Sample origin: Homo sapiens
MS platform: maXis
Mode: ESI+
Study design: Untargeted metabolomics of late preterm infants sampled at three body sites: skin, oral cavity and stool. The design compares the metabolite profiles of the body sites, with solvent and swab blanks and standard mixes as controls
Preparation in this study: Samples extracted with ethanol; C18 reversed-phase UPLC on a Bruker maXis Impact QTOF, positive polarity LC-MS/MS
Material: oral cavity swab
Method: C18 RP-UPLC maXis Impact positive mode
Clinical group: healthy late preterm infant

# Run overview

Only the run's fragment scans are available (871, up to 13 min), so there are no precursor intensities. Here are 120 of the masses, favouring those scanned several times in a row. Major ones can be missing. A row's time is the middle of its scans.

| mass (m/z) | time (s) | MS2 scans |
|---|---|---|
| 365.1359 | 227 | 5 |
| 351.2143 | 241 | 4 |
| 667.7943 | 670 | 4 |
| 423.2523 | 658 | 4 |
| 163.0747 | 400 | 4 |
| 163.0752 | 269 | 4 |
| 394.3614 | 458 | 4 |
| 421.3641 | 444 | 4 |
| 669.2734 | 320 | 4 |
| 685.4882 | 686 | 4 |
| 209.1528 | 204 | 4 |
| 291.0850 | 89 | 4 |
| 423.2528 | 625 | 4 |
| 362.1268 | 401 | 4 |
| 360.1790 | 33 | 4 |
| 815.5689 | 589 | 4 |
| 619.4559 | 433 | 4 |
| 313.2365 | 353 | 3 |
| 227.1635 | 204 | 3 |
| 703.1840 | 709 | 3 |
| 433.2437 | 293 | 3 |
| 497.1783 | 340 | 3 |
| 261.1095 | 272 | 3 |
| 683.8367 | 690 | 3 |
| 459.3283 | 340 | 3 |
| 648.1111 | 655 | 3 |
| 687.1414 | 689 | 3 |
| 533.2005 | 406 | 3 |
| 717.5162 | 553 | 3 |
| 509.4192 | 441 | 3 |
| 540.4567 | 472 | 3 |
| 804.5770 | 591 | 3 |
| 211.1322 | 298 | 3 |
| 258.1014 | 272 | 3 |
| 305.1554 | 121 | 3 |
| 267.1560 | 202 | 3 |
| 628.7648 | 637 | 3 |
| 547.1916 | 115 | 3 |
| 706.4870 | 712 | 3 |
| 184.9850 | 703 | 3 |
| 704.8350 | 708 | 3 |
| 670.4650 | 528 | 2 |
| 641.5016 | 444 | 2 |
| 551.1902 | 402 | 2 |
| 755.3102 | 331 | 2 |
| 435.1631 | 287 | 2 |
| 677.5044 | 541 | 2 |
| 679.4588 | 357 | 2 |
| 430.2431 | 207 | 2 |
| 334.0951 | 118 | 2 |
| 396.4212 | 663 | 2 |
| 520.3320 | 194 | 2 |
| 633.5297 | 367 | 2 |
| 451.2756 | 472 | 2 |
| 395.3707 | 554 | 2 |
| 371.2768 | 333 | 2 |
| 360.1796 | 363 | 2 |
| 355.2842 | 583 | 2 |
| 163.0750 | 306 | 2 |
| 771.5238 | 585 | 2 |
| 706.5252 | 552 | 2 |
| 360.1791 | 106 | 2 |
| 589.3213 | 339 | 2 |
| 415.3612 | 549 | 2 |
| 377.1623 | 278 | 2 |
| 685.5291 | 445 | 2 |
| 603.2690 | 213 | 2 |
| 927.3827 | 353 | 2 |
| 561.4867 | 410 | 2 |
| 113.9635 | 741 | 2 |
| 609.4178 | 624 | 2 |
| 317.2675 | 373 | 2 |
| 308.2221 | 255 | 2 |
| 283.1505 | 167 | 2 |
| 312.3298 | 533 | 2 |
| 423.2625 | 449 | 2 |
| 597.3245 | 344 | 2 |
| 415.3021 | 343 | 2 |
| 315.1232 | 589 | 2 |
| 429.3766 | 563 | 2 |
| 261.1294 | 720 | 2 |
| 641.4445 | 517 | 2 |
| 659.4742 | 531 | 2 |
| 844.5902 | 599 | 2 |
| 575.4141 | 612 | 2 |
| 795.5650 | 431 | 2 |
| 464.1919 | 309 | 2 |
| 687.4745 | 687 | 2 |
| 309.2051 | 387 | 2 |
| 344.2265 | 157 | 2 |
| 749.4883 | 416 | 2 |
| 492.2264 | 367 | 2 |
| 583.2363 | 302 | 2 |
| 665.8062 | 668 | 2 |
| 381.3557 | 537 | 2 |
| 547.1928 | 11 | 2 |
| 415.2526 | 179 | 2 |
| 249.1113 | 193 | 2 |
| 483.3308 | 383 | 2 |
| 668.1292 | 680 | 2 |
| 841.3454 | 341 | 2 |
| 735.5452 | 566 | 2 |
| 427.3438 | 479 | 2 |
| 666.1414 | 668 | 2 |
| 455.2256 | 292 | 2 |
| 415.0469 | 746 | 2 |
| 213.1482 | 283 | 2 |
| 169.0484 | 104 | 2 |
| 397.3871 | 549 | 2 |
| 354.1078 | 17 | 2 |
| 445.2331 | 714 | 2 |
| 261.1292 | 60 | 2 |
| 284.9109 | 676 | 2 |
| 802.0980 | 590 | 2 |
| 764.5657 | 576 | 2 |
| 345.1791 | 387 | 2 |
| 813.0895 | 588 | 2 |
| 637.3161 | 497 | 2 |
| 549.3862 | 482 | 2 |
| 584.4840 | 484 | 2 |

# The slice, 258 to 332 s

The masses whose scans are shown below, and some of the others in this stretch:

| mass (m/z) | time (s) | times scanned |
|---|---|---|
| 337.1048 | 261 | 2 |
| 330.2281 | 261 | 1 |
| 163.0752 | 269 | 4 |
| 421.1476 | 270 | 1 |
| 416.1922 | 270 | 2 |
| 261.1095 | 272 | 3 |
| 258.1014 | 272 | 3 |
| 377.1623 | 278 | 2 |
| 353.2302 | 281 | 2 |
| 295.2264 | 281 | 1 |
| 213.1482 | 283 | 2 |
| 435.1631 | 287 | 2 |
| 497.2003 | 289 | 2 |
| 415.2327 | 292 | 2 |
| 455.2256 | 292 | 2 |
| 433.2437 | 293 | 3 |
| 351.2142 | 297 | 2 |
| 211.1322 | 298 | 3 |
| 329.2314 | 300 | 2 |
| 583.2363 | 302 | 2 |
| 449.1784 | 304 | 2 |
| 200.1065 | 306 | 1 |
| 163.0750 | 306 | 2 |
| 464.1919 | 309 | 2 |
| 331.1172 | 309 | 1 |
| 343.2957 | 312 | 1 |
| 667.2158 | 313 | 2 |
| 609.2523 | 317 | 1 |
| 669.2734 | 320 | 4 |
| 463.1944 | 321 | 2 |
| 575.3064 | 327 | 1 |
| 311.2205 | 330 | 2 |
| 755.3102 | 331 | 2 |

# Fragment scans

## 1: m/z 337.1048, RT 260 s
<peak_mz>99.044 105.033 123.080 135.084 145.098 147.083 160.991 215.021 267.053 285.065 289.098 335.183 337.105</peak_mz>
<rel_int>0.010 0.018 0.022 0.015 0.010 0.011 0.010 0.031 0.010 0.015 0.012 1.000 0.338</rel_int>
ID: Ion formula C18H18NaO5+; adduct and structure open. A better scan would help confirm this. Much of the strong signal is not assigned to this ion.

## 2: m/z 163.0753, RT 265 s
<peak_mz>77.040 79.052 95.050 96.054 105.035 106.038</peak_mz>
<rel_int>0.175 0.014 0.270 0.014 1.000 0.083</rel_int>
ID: Tentative composition C10H11O2+. A better scan would help confirm this. Much of the strong signal is not assigned to this ion.

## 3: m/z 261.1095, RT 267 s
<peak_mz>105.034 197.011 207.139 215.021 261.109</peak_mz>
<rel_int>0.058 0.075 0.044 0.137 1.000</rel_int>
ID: Tentative composition C13H18NaO4+. This ion alone may not settle the call.

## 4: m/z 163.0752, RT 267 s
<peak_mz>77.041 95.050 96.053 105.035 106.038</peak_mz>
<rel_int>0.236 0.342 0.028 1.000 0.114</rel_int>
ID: Tentative composition C10H11O2+. A better scan would help confirm this.

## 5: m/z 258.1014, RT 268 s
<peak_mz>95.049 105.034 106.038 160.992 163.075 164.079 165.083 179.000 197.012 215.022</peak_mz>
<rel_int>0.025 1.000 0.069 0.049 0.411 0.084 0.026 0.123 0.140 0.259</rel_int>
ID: Likely calcium adduct ion: CaC10H20NO4+. Estimated probability 0.52.

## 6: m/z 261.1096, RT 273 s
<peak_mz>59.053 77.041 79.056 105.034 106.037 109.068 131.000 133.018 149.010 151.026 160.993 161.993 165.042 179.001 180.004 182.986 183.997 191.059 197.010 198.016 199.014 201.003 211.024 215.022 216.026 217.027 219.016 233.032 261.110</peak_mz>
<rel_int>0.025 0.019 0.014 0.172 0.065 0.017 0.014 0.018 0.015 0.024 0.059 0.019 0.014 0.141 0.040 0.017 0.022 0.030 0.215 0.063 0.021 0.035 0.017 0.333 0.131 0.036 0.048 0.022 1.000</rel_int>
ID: Tentative composition C13H18NaO4+. This ion alone may not settle the call.

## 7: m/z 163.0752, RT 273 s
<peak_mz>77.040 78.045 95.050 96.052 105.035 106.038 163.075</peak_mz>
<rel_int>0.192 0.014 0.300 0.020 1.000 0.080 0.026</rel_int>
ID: Tentative composition C10H11O2+. This spectrum alone may not be enough to confirm it. Much of the strong signal is not assigned to this ion.

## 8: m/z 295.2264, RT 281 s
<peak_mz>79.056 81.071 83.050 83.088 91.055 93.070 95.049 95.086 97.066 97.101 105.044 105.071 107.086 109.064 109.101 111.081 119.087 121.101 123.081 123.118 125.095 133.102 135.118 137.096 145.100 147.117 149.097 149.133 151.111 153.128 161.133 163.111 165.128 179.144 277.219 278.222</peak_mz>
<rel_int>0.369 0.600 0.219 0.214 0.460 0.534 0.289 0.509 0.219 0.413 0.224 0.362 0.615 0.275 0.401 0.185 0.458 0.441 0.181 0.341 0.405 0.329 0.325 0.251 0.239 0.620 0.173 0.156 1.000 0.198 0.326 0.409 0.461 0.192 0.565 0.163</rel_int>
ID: Likely formula C18H30O3 ([M+H]+, ion C18H31O3+). Estimated probability 0.94.
Peak formulas, by exact mass: 179.144 = C12H19O+ loss of C6H12O2; 165.128 = C11H17O+ loss of C7H14O2; 163.111 = C11H15O+ loss of C7H16O2; 161.133 = C12H17+ loss of C6H14O3; 153.128 = C10H17O+ loss of C8H14O2; 151.111 = C10H15O+ loss of C8H16O2; 149.133 = C11H17+ loss of C7H14O3; 149.097 = C10H13O+ loss of C8H18O2; 147.117 = C11H15+ loss of C7H16O3; 145.100 = C11H13+; 137.096 = C9H13O+ loss of C9H18O2; 135.118 = C10H15+ loss of C8H16O3; 125.095 = C8H13O+ loss of C10H18O2; 123.118 = C9H15+ loss of C9H16O3; 123.081 = C8H11O+ loss of C10H20O2; 121.101 = C9H13+ loss of C9H18O3; 111.081 = C7H11O+ loss of C11H20O2; 109.101 = C8H13+ loss of C10H18O3; 109.064 = C7H9O+ loss of C11H22O2; 107.086 = C8H11+ loss of C10H20O3; 105.071 = C8H9+ loss of C10H22O3; 97.101 = C7H13+ loss of C11H18O3; 95.086 = C7H11+; 95.049 = C6H7O+; 93.070 = C7H9+; 91.055 = C7H7+; 83.050 = C5H7O+; 81.071 = C6H9+

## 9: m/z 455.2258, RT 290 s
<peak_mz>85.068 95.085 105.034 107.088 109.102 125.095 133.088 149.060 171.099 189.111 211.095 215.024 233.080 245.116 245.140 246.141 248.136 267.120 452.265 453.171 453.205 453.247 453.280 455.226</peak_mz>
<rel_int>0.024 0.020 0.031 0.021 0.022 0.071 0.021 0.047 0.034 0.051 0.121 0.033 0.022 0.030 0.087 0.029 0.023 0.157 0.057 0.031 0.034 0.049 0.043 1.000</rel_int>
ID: Tentative composition C21H36NaO9+.
Peak formulas, by exact mass: 455.226 = C21H36NaO9+ (precursor); 245.140 = C12H21O5+; 189.111 = C9H17O4+; 171.099 = C7H16NaO3+; 149.060 = C9H9O2+; 109.102 = C8H13+; 105.034 = C7H5O+; 95.085 = C7H11+

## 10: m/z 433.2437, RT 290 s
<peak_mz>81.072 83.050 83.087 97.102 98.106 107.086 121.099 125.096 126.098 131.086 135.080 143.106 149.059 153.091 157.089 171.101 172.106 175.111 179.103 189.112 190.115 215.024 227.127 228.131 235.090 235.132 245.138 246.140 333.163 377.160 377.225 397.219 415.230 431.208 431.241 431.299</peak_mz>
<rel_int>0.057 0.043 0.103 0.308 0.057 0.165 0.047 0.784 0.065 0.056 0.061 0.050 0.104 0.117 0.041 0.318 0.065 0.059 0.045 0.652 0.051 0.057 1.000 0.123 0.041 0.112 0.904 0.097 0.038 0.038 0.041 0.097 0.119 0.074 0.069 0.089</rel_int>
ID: Tentative composition C21H37O9+.
Peak formulas, by exact mass: 415.230 = C21H35O8+ loss of H2O; 397.219 = C21H33O7+ loss of 2 H2O; 245.138 = C12H21O5+ loss of C9H16O4; 235.132 = C14H19O3+; 227.127 = C12H19O4+; 189.112 = C9H17O4+; 175.111 = C12H15O+; 171.101 = C9H15O3+; 153.091 = C9H13O2+; 149.059 = C9H9O2+; 143.106 = C8H15O2+; 135.080 = C9H11O+; 131.086 = C10H11+; 125.096 = C8H13O+; 107.086 = C8H11+; 97.102 = C7H13+; 83.087 = C6H11+; 83.050 = C5H7O+

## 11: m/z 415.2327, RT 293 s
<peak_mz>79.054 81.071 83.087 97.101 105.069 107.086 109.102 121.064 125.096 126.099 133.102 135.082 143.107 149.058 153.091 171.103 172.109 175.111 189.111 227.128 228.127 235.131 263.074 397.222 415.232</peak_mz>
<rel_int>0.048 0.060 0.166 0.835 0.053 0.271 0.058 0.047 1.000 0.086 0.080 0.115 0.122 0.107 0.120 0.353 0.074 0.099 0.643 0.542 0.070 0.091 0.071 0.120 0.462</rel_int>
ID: Ion formula C21H35O8+; adduct and structure open. Estimated probability 0.94.
Peak formulas, by exact mass: 415.232 = C21H35O8+ (precursor); 397.222 = C21H33O7+ loss of H2O; 263.074 = C10H15O8+ loss of C11H20; 235.131 = C14H19O3+ loss of C7H16O5; 227.128 = C12H19O4+ loss of C9H16O4; 189.111 = C9H17O4+; 175.111 = C12H15O+; 171.103 = C9H15O3+; 153.091 = C9H13O2+; 143.107 = C8H15O2+; 133.102 = C10H13+; 125.096 = C8H13O+; 121.064 = C8H9O+; 109.102 = C8H13+; 107.086 = C8H11+; 105.069 = C8H9+; 97.101 = C7H13+; 79.054 = C6H7+

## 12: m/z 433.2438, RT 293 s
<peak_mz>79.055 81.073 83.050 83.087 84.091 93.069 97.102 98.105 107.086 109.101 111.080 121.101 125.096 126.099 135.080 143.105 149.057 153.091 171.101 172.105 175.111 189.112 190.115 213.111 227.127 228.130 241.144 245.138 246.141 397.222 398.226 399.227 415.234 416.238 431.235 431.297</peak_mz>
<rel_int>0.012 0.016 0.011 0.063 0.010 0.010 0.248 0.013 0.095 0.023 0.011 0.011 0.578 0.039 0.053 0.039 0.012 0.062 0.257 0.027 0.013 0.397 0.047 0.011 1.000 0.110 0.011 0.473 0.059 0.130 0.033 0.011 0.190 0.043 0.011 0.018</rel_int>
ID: Tentative composition C21H37O9+.
Peak formulas, by exact mass: 415.234 = C21H35O8+ loss of H2O; 397.222 = C21H33O7+ loss of 2 H2O; 245.138 = C12H21O5+ loss of C9H16O4; 227.127 = C12H19O4+; 189.112 = C9H17O4+; 171.101 = C9H15O3+; 153.091 = C9H13O2+; 135.080 = C9H11O+; 125.096 = C8H13O+; 107.086 = C8H11+; 97.102 = C7H13+

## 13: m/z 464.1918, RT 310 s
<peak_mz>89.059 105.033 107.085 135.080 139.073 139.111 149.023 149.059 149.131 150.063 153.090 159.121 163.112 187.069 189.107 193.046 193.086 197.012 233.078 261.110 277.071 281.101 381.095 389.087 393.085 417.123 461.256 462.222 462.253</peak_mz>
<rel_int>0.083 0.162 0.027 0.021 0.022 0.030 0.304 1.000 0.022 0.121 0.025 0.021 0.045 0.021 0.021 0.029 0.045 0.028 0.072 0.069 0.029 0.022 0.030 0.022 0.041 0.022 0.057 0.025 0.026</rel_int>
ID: Likely formula C23H26O9 ([M+NH4]+, ion C23H30NO9+). Estimated probability 0.95.
Peak formulas, by exact mass: 261.110 = C15H17O4+; 193.086 = C11H13O3+; 163.112 = C11H15O+; 149.059 = C9H9O2+; 149.023 = C8H5O3+; 105.033 = C7H5O+; 89.059 = C4H9O2+
Candidates for C23H26O9 [M+NH4]+, with the chance of each: O=C(OCCOCCOC(=O)c1ccccc1C(=O)OCCOCCO)c1ccccc1 (in silico), p=23%; other, p=77%

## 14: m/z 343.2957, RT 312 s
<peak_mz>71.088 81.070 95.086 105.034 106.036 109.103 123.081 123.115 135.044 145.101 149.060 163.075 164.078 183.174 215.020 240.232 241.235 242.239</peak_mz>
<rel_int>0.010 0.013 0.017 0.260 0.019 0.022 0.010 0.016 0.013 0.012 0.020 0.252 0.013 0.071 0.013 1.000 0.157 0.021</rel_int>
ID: Formula C19H38N2O3, ion [M+H]+. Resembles Lauramidopropyl betaine (CCCCCCCCCCCC(=O)NCCC[N+](C)(C)CC(=O)[O-]) but not peak for peak; possibly an isomer. Chain isomers are possible.
Peak formulas, by exact mass: 240.232 = C15H30NO+ loss of C4H9NO2; 183.174 = C12H23O+ loss of C7H16N2O2; 95.086 = C7H11+; 81.070 = C6H9+

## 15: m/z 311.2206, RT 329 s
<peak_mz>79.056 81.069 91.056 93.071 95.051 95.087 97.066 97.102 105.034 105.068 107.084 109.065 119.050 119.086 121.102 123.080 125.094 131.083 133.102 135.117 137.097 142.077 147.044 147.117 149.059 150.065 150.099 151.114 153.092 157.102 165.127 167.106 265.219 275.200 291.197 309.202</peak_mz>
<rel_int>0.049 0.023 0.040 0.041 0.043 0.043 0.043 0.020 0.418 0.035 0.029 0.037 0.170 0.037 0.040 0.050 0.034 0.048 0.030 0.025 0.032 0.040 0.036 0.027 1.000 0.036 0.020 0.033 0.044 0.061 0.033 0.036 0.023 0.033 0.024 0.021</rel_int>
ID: Ion formula C18H31O4+; adduct and structure open. Estimated probability 0.99.
Peak formulas, by exact mass: 157.102 = C12H13+; 153.092 = C9H13O2+ loss of C9H18O2; 149.059 = C9H9O2+; 123.080 = C8H11O+ loss of C10H20O3; 119.050 = C8H7O+; 105.034 = C7H5O+

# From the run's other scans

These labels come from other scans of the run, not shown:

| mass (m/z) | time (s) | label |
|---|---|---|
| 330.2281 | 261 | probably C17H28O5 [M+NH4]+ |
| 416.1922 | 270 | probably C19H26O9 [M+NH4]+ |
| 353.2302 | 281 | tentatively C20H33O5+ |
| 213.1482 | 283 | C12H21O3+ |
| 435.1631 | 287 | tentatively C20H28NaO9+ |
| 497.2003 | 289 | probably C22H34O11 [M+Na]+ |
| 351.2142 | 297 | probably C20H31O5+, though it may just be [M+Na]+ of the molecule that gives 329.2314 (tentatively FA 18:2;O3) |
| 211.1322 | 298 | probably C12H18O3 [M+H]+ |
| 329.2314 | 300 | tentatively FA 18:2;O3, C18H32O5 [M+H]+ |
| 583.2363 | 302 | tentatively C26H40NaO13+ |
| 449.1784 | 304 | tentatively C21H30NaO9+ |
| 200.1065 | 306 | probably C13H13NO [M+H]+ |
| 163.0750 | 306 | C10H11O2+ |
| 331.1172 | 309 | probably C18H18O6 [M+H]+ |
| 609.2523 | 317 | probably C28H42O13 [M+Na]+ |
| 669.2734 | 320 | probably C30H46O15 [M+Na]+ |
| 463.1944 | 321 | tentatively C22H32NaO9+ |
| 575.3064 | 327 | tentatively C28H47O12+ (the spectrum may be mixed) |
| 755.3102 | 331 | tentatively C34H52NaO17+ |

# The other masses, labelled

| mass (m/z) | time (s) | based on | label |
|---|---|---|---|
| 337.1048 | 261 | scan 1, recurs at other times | probably C18H18NaO5+ (the spectrum may be mixed) (perhaps background, or a peak's tail) |
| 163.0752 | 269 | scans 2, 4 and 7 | tentatively C10H11O2+ (the spectrum may be mixed) |
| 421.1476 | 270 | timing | probably [M+Na]+ of the molecule that gives 416.1922 (C19H26O9) |
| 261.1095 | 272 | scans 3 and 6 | tentatively C13H18NaO4+ |
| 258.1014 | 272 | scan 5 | probably a calcium adduct ion |
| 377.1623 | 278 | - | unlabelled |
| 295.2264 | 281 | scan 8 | probably C18H30O3 [M+H]+ |
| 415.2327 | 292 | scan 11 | C21H35O8+ |
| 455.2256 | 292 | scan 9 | tentatively C21H36NaO9+ |
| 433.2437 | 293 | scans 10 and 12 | tentatively C21H37O9+ |
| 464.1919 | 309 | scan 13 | probably C23H26O9 [M+NH4]+ |
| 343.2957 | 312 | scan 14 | tentatively Lauramidopropyl betaine or an isomer, C19H38N2O3 [M+H]+, usually a lab contaminant |
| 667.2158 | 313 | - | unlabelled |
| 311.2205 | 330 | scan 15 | C18H31O4+ |

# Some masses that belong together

- At 270 s, 2 masses probably come from one molecule, C19H26O9: 416.1922 [M+NH4]+ and 421.1476 [M+Na]+.